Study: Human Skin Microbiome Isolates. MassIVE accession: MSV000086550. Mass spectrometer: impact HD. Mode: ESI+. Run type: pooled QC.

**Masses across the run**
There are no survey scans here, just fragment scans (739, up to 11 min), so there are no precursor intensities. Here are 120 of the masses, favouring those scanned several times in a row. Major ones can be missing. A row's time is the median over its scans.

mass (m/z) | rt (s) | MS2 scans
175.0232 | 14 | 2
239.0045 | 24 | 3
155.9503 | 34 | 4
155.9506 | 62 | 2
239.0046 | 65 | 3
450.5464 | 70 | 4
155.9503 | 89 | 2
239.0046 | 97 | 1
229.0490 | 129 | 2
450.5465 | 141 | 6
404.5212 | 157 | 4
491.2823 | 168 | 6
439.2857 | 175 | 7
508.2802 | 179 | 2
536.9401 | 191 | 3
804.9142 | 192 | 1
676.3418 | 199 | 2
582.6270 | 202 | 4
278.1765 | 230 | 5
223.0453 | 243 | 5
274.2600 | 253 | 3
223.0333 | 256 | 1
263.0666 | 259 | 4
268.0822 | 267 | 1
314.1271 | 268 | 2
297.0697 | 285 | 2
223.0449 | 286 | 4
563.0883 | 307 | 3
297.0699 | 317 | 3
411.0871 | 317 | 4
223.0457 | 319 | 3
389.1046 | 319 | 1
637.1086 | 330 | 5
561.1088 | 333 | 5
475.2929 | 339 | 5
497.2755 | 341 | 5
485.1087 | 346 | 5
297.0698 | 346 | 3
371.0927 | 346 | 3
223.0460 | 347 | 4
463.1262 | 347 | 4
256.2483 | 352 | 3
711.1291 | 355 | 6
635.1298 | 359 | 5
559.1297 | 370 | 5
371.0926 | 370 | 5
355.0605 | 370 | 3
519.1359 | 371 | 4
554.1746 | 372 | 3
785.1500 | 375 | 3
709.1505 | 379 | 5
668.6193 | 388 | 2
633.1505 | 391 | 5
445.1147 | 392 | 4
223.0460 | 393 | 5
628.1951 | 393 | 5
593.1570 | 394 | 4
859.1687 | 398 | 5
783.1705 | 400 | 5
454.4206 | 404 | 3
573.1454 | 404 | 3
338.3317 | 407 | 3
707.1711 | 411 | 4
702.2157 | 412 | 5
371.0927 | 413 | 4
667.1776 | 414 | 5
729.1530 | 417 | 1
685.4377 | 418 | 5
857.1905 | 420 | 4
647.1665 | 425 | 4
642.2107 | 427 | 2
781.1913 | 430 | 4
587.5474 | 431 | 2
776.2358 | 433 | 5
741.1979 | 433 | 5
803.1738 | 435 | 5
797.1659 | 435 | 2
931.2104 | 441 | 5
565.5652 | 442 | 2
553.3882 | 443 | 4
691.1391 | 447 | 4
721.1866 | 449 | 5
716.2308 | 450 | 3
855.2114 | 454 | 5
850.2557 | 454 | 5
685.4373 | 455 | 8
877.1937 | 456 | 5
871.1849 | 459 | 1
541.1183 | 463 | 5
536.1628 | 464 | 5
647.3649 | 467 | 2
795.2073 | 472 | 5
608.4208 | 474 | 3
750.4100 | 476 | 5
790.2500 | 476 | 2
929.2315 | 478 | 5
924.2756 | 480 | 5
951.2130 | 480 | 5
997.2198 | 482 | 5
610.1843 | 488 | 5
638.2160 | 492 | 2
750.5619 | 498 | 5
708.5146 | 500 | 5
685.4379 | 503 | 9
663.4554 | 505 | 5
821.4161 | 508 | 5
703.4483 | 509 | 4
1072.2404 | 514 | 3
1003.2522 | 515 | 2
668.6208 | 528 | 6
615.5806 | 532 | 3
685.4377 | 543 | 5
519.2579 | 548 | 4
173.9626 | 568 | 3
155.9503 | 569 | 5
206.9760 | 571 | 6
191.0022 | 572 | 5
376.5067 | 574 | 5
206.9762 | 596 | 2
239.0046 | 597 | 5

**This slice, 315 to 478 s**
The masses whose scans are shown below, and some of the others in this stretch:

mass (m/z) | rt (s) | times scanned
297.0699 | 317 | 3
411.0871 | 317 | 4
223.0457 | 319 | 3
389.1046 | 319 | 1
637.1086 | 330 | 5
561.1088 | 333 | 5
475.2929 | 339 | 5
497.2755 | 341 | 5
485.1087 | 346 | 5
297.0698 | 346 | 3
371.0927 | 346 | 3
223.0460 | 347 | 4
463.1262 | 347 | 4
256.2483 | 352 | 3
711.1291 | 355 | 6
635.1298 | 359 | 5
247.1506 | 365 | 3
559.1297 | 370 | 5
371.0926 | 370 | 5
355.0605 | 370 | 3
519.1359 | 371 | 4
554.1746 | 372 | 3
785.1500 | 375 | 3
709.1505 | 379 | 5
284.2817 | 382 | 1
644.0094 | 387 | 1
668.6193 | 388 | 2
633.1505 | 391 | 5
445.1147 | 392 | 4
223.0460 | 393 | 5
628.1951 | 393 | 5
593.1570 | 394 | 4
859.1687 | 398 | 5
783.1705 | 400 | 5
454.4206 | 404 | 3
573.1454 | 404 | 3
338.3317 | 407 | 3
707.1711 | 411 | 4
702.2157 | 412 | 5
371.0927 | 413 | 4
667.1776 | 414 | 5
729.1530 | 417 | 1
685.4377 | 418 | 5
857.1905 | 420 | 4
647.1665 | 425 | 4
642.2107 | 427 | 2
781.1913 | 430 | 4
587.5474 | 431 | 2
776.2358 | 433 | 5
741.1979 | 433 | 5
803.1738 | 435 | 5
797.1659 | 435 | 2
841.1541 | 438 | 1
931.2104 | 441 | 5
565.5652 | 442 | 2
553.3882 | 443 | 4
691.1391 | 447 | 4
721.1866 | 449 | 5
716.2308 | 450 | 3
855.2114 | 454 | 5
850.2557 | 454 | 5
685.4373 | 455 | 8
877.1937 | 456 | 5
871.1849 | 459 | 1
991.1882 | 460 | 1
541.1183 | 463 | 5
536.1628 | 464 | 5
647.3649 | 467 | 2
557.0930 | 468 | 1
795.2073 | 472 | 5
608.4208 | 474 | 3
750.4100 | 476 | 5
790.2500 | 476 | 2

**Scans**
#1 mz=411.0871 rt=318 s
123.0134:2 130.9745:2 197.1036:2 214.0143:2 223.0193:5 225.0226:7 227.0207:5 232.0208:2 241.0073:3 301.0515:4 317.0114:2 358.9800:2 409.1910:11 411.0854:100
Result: Reads as metal adduct ion.

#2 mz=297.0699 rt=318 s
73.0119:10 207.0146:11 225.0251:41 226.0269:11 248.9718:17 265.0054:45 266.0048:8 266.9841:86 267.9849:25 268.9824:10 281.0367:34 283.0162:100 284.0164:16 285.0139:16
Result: Reads as metal adduct ion.

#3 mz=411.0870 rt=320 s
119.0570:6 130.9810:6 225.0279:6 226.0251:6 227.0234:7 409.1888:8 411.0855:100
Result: Reads as inorganic or metal-containing ion. This scan alone may not settle the call.

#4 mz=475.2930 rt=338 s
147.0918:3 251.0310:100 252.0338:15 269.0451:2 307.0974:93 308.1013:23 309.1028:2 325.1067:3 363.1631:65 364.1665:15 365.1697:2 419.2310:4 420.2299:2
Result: Best ion formula, uncertain: C26H35N8O+. This ion alone may not settle the call. Some main peaks are unassigned, so the spectrum may be mixed.

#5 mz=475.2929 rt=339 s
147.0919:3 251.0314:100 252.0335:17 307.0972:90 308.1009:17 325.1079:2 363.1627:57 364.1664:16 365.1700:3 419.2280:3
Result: Best ion formula, uncertain: C26H35N8O+. This ion alone may not settle the call. Some main peaks are unassigned, so the spectrum may be mixed.

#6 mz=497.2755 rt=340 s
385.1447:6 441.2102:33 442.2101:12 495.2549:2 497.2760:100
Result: Best ion formula, uncertain: C26H34N8NaO+. This scan alone may not settle the call.

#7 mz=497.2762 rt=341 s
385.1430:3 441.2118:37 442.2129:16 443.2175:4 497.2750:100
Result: Best ion formula, uncertain: C26H34N8NaO+. This scan alone may not settle the call.
Peak assignments: 497.2750 C26H34N8NaO+ precursor; 441.2118 C22H26N8NaO+ loss of C4H8

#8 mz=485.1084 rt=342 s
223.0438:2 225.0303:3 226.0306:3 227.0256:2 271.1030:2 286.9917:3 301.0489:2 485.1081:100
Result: Reads as siloxane background ion. This scan alone may not settle the call.

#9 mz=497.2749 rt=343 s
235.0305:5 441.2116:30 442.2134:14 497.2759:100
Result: Best ion formula, uncertain: C26H34N8NaO+. This scan alone may not settle the call.
Peak assignments: 497.2759 C26H34N8NaO+ precursor; 441.2116 C22H26N8NaO+ loss of C4H8

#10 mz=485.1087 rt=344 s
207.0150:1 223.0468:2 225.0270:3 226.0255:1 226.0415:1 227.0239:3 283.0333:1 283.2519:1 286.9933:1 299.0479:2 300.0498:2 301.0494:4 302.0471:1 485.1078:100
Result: Reads as siloxane background ion. This scan alone may not settle the call.

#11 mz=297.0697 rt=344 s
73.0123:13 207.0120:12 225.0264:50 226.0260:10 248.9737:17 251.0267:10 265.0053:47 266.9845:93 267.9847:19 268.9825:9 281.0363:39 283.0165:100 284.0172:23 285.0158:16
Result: Reads as metal adduct ion.

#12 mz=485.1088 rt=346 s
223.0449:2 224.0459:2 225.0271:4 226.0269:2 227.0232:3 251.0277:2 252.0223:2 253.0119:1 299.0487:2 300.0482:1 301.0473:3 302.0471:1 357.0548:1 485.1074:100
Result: Reads as siloxane background ion. This scan alone may not settle the call.

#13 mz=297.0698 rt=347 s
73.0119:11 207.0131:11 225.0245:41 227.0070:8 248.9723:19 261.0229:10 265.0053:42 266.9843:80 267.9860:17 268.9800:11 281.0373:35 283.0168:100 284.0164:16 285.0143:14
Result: Reads as metal adduct ion.

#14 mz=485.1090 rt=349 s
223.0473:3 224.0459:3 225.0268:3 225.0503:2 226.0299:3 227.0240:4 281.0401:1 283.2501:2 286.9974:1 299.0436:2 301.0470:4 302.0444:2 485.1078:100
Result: Reads as siloxane background ion. This scan alone may not settle the call.

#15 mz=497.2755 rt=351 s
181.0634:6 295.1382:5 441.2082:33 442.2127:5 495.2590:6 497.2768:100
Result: Best ion formula, uncertain: C27H37N4O5+. This scan alone may not settle the call.

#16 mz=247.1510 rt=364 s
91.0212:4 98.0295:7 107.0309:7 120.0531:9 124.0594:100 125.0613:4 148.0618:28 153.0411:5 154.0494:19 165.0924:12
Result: No formula scored well. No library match.

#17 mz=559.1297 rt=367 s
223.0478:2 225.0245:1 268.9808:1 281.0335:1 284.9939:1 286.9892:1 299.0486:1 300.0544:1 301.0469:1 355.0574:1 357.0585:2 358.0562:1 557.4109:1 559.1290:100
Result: Best ion formula, uncertain: C26H25ClN6NaO3S+. This scan alone may not settle the call.
Peak assignments: 559.1290 C26H25ClN6NaO3S+ precursor; 357.0585 C22H13O3S+; 225.0245 C10H10ClN2S+
Structure candidates for C26H25ClN6O3S [M+Na]+, most likely first: 0.08 N#CCCN(C1CCCC1)S(=O)(=O)c1ccc(Nc2ncc3c(n2)-c2ccc(Cl)cc2NC(=O)C3)cc1; 0.03 [C-]#[N+]CCN(C1CCCC1)S(=O)(=O)c1ccc(Nc2ncc3c(n2)-c2ccc(Cl)cc2NC(=O)C3)cc1; 0.89 something else

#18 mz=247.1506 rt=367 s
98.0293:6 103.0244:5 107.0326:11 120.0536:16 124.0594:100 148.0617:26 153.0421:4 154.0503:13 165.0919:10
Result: No formula scored well. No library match.

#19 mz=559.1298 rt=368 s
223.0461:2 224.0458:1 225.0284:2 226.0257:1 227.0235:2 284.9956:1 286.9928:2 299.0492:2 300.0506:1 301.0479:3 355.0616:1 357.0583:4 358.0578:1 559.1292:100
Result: Best ion formula, uncertain: C26H25ClN6NaO3S+. This scan alone may not settle the call.
Peak assignments: 559.1292 C26H25ClN6NaO3S+ precursor; 223.0461 C6H9ClN6Na+
Structure candidates for C26H25ClN6O3S [M+Na]+, most likely first: 0.08 N#CCCN(C1CCCC1)S(=O)(=O)c1ccc(Nc2ncc3c(n2)-c2ccc(Cl)cc2NC(=O)C3)cc1; 0.03 [C-]#[N+]CCN(C1CCCC1)S(=O)(=O)c1ccc(Nc2ncc3c(n2)-c2ccc(Cl)cc2NC(=O)C3)cc1; 0.89 something else

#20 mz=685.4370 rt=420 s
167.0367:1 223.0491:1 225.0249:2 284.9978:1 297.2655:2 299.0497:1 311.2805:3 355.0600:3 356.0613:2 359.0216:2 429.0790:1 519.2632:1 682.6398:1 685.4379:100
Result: Best ion formula, uncertain: C42H63NaO4P+. This ion alone may not settle the call.

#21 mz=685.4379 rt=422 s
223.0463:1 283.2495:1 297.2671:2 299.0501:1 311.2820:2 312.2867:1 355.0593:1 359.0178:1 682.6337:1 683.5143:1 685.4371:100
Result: Best ion formula, uncertain: C37H67O7P2+. This scan alone may not settle the call.

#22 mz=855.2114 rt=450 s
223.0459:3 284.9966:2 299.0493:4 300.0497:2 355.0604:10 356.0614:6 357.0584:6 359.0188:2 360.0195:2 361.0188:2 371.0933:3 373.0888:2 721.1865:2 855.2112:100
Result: Best ion formula, uncertain: C42H40NaO18+. This scan alone may not settle the call.
Peak assignments: 855.2112 C42H40NaO18+ precursor; 373.0888 C17H18NaO8+; 361.0188 C16H9O10+; 357.0584 C16H14NaO8+

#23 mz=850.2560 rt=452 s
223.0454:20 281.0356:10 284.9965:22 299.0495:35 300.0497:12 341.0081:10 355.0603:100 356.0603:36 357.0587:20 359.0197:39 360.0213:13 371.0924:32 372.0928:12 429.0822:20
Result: Best ion formula, uncertain: C42H44NO18+. This ion alone may not settle the call.
Peak assignments: 429.0822 C21H17O10+; 371.0924 C23H15O5+; 356.0603 C14H14NO10+; 300.0497 C15H10NO6+; 284.9965 C6H7NO12+•; 223.0454 C7H11O8+

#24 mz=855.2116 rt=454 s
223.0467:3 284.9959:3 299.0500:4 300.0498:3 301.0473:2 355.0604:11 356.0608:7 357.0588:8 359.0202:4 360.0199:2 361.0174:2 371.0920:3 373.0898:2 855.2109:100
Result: Best ion formula, uncertain: C42H40NaO18+. This scan alone may not settle the call.
Peak assignments: 855.2109 C42H40NaO18+ precursor; 373.0898 C17H18NaO8+; 371.0920 C23H15O5+; 361.0174 C14H10NaO10+; 357.0588 C16H14NaO8+; 301.0473 C17H10NaO4+

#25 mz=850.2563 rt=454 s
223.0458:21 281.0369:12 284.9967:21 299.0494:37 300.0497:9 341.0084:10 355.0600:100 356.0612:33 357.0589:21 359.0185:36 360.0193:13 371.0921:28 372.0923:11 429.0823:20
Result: Best ion formula, uncertain: C42H44NO18+. This ion alone may not settle the call.
Peak assignments: 429.0823 C21H17O10+; 372.0923 C15H18NO10+; 371.0921 C23H15O5+; 300.0497 C15H10NO6+; 284.9967 C6H7NO12+•; 281.0369 C8H11NO10+•; 223.0458 C7H11O8+

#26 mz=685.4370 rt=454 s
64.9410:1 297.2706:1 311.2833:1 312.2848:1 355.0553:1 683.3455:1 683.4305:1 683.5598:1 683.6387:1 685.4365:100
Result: Ion formula C42H63NaO4P+; adduct and structure open. This ion alone may not settle the call.

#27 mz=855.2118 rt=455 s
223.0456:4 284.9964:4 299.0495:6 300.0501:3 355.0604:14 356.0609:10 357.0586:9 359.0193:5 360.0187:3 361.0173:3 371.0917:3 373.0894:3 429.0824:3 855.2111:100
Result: Best ion formula, uncertain: C42H40NaO18+. This scan alone may not settle the call.
Peak assignments: 855.2111 C42H40NaO18+ precursor; 429.0824 C21H17O10+; 373.0894 C17H18NaO8+; 371.0917 C23H15O5+; 361.0173 C14H10NaO10+; 357.0586 C16H14NaO8+; 223.0456 C7H11O8+

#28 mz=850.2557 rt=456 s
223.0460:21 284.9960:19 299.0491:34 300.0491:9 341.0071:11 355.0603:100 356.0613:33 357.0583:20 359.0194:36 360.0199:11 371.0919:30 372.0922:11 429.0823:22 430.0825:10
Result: Best ion formula, uncertain: C42H44NO18+. This ion alone may not settle the call.
Peak assignments: 430.0825 C13H20NO15+; 429.0823 C21H17O10+; 372.0922 C15H18NO10+; 371.0919 C23H15O5+; 284.9960 C6H7NO12+•

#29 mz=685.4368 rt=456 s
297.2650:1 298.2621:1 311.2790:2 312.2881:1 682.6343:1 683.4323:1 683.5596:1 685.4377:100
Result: Ion formula C42H63NaO4P+; adduct and structure open. This ion alone may not settle the call.

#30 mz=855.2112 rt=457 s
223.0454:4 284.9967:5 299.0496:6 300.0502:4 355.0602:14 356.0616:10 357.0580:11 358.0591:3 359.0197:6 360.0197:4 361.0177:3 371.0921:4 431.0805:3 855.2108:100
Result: Best ion formula, uncertain: C42H40NaO18+. This scan alone may not settle the call.
Peak assignments: 855.2108 C42H40NaO18+ precursor; 371.0921 C23H15O5+; 361.0177 C14H10NaO10+; 357.0580 C16H14NaO8+; 223.0454 C7H11O8+

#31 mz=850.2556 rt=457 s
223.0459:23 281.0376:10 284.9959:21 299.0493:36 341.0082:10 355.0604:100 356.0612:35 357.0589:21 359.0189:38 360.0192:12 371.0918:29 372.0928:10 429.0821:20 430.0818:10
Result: Best ion formula, uncertain: C42H44NO18+. This ion alone may not settle the call.
Peak assignments: 430.0818 C13H20NO15+; 429.0821 C21H17O10+; 371.0918 C23H15O5+; 360.0192 C12H10NO12+; 284.9959 C6H7NO12+•

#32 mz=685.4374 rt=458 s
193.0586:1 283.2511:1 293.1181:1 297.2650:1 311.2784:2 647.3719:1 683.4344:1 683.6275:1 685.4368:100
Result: Ion formula C42H63NaO4P+; adduct and structure open. This ion alone may not settle the call.

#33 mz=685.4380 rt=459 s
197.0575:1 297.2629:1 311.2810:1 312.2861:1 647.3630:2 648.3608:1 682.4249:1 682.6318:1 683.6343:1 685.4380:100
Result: Ion formula C42H63NaO4P+; adduct and structure open. This ion alone may not settle the call.

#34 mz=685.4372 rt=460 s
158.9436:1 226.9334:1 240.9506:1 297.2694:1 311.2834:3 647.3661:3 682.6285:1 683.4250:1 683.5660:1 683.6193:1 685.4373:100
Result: Ion formula C42H63NaO4P+; adduct and structure open. This ion alone may not settle the call.

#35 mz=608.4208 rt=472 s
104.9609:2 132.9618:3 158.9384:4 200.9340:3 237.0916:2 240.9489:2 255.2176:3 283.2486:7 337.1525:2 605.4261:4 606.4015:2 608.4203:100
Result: Best ion formula, uncertain: C31H64NO6P2+. This scan alone may not settle the call.

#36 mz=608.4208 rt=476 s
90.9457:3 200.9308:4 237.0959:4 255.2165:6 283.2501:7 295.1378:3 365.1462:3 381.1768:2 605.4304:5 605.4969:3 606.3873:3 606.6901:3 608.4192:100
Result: Best ion formula, uncertain: C31H64NO6P2+. This scan alone may not settle the call.

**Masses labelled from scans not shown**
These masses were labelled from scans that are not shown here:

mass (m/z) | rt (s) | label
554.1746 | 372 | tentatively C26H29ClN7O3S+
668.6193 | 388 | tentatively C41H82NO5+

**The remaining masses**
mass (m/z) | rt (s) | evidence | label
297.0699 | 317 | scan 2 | probably a metal adduct ion
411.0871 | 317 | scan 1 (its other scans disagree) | probably a metal adduct ion
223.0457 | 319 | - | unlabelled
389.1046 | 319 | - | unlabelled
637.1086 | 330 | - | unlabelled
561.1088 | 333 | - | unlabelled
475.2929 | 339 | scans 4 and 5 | tentatively C26H35N8O+ (the spectrum may be mixed)
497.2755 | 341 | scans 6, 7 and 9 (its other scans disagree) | tentatively C26H34N8NaO+
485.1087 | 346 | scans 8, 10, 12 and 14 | probably a siloxane background ion
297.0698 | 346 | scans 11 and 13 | probably a metal adduct ion
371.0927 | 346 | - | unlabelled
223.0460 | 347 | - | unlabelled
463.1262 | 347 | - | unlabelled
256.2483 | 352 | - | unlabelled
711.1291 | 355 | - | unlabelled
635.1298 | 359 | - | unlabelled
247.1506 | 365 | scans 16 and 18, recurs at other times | unlabelled (perhaps background, or a peak's tail)
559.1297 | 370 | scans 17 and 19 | tentatively C26H25ClN6NaO3S+
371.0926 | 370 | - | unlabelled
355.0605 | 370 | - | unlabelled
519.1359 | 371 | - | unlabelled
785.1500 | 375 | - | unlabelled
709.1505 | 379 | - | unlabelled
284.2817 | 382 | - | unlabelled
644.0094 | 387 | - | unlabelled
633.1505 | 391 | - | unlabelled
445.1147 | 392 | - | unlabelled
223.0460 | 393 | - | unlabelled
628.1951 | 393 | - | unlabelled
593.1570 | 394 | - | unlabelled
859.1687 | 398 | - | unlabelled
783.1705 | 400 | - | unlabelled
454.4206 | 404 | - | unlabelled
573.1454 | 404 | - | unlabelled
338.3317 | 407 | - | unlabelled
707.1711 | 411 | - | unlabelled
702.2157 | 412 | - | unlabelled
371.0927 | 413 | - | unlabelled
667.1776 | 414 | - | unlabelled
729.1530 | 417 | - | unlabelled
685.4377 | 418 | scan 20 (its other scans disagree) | tentatively C42H63NaO4P+
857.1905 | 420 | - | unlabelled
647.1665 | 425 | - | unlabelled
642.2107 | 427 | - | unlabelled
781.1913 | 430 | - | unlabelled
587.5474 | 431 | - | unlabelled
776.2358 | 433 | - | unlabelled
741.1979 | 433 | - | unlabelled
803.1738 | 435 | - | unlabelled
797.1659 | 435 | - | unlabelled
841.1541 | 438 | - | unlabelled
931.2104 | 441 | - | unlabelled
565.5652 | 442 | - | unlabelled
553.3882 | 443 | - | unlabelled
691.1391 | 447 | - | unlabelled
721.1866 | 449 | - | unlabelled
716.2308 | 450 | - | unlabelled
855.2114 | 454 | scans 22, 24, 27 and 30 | tentatively C42H40NaO18+
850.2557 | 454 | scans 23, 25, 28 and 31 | tentatively C42H44NO18+
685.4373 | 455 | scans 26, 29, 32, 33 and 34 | probably C42H63NaO4P+
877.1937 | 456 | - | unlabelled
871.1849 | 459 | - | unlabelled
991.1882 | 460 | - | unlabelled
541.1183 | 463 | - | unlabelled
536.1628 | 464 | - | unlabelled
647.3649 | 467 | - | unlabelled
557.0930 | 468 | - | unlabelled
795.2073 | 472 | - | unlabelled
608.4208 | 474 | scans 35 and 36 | tentatively C31H64NO6P2+
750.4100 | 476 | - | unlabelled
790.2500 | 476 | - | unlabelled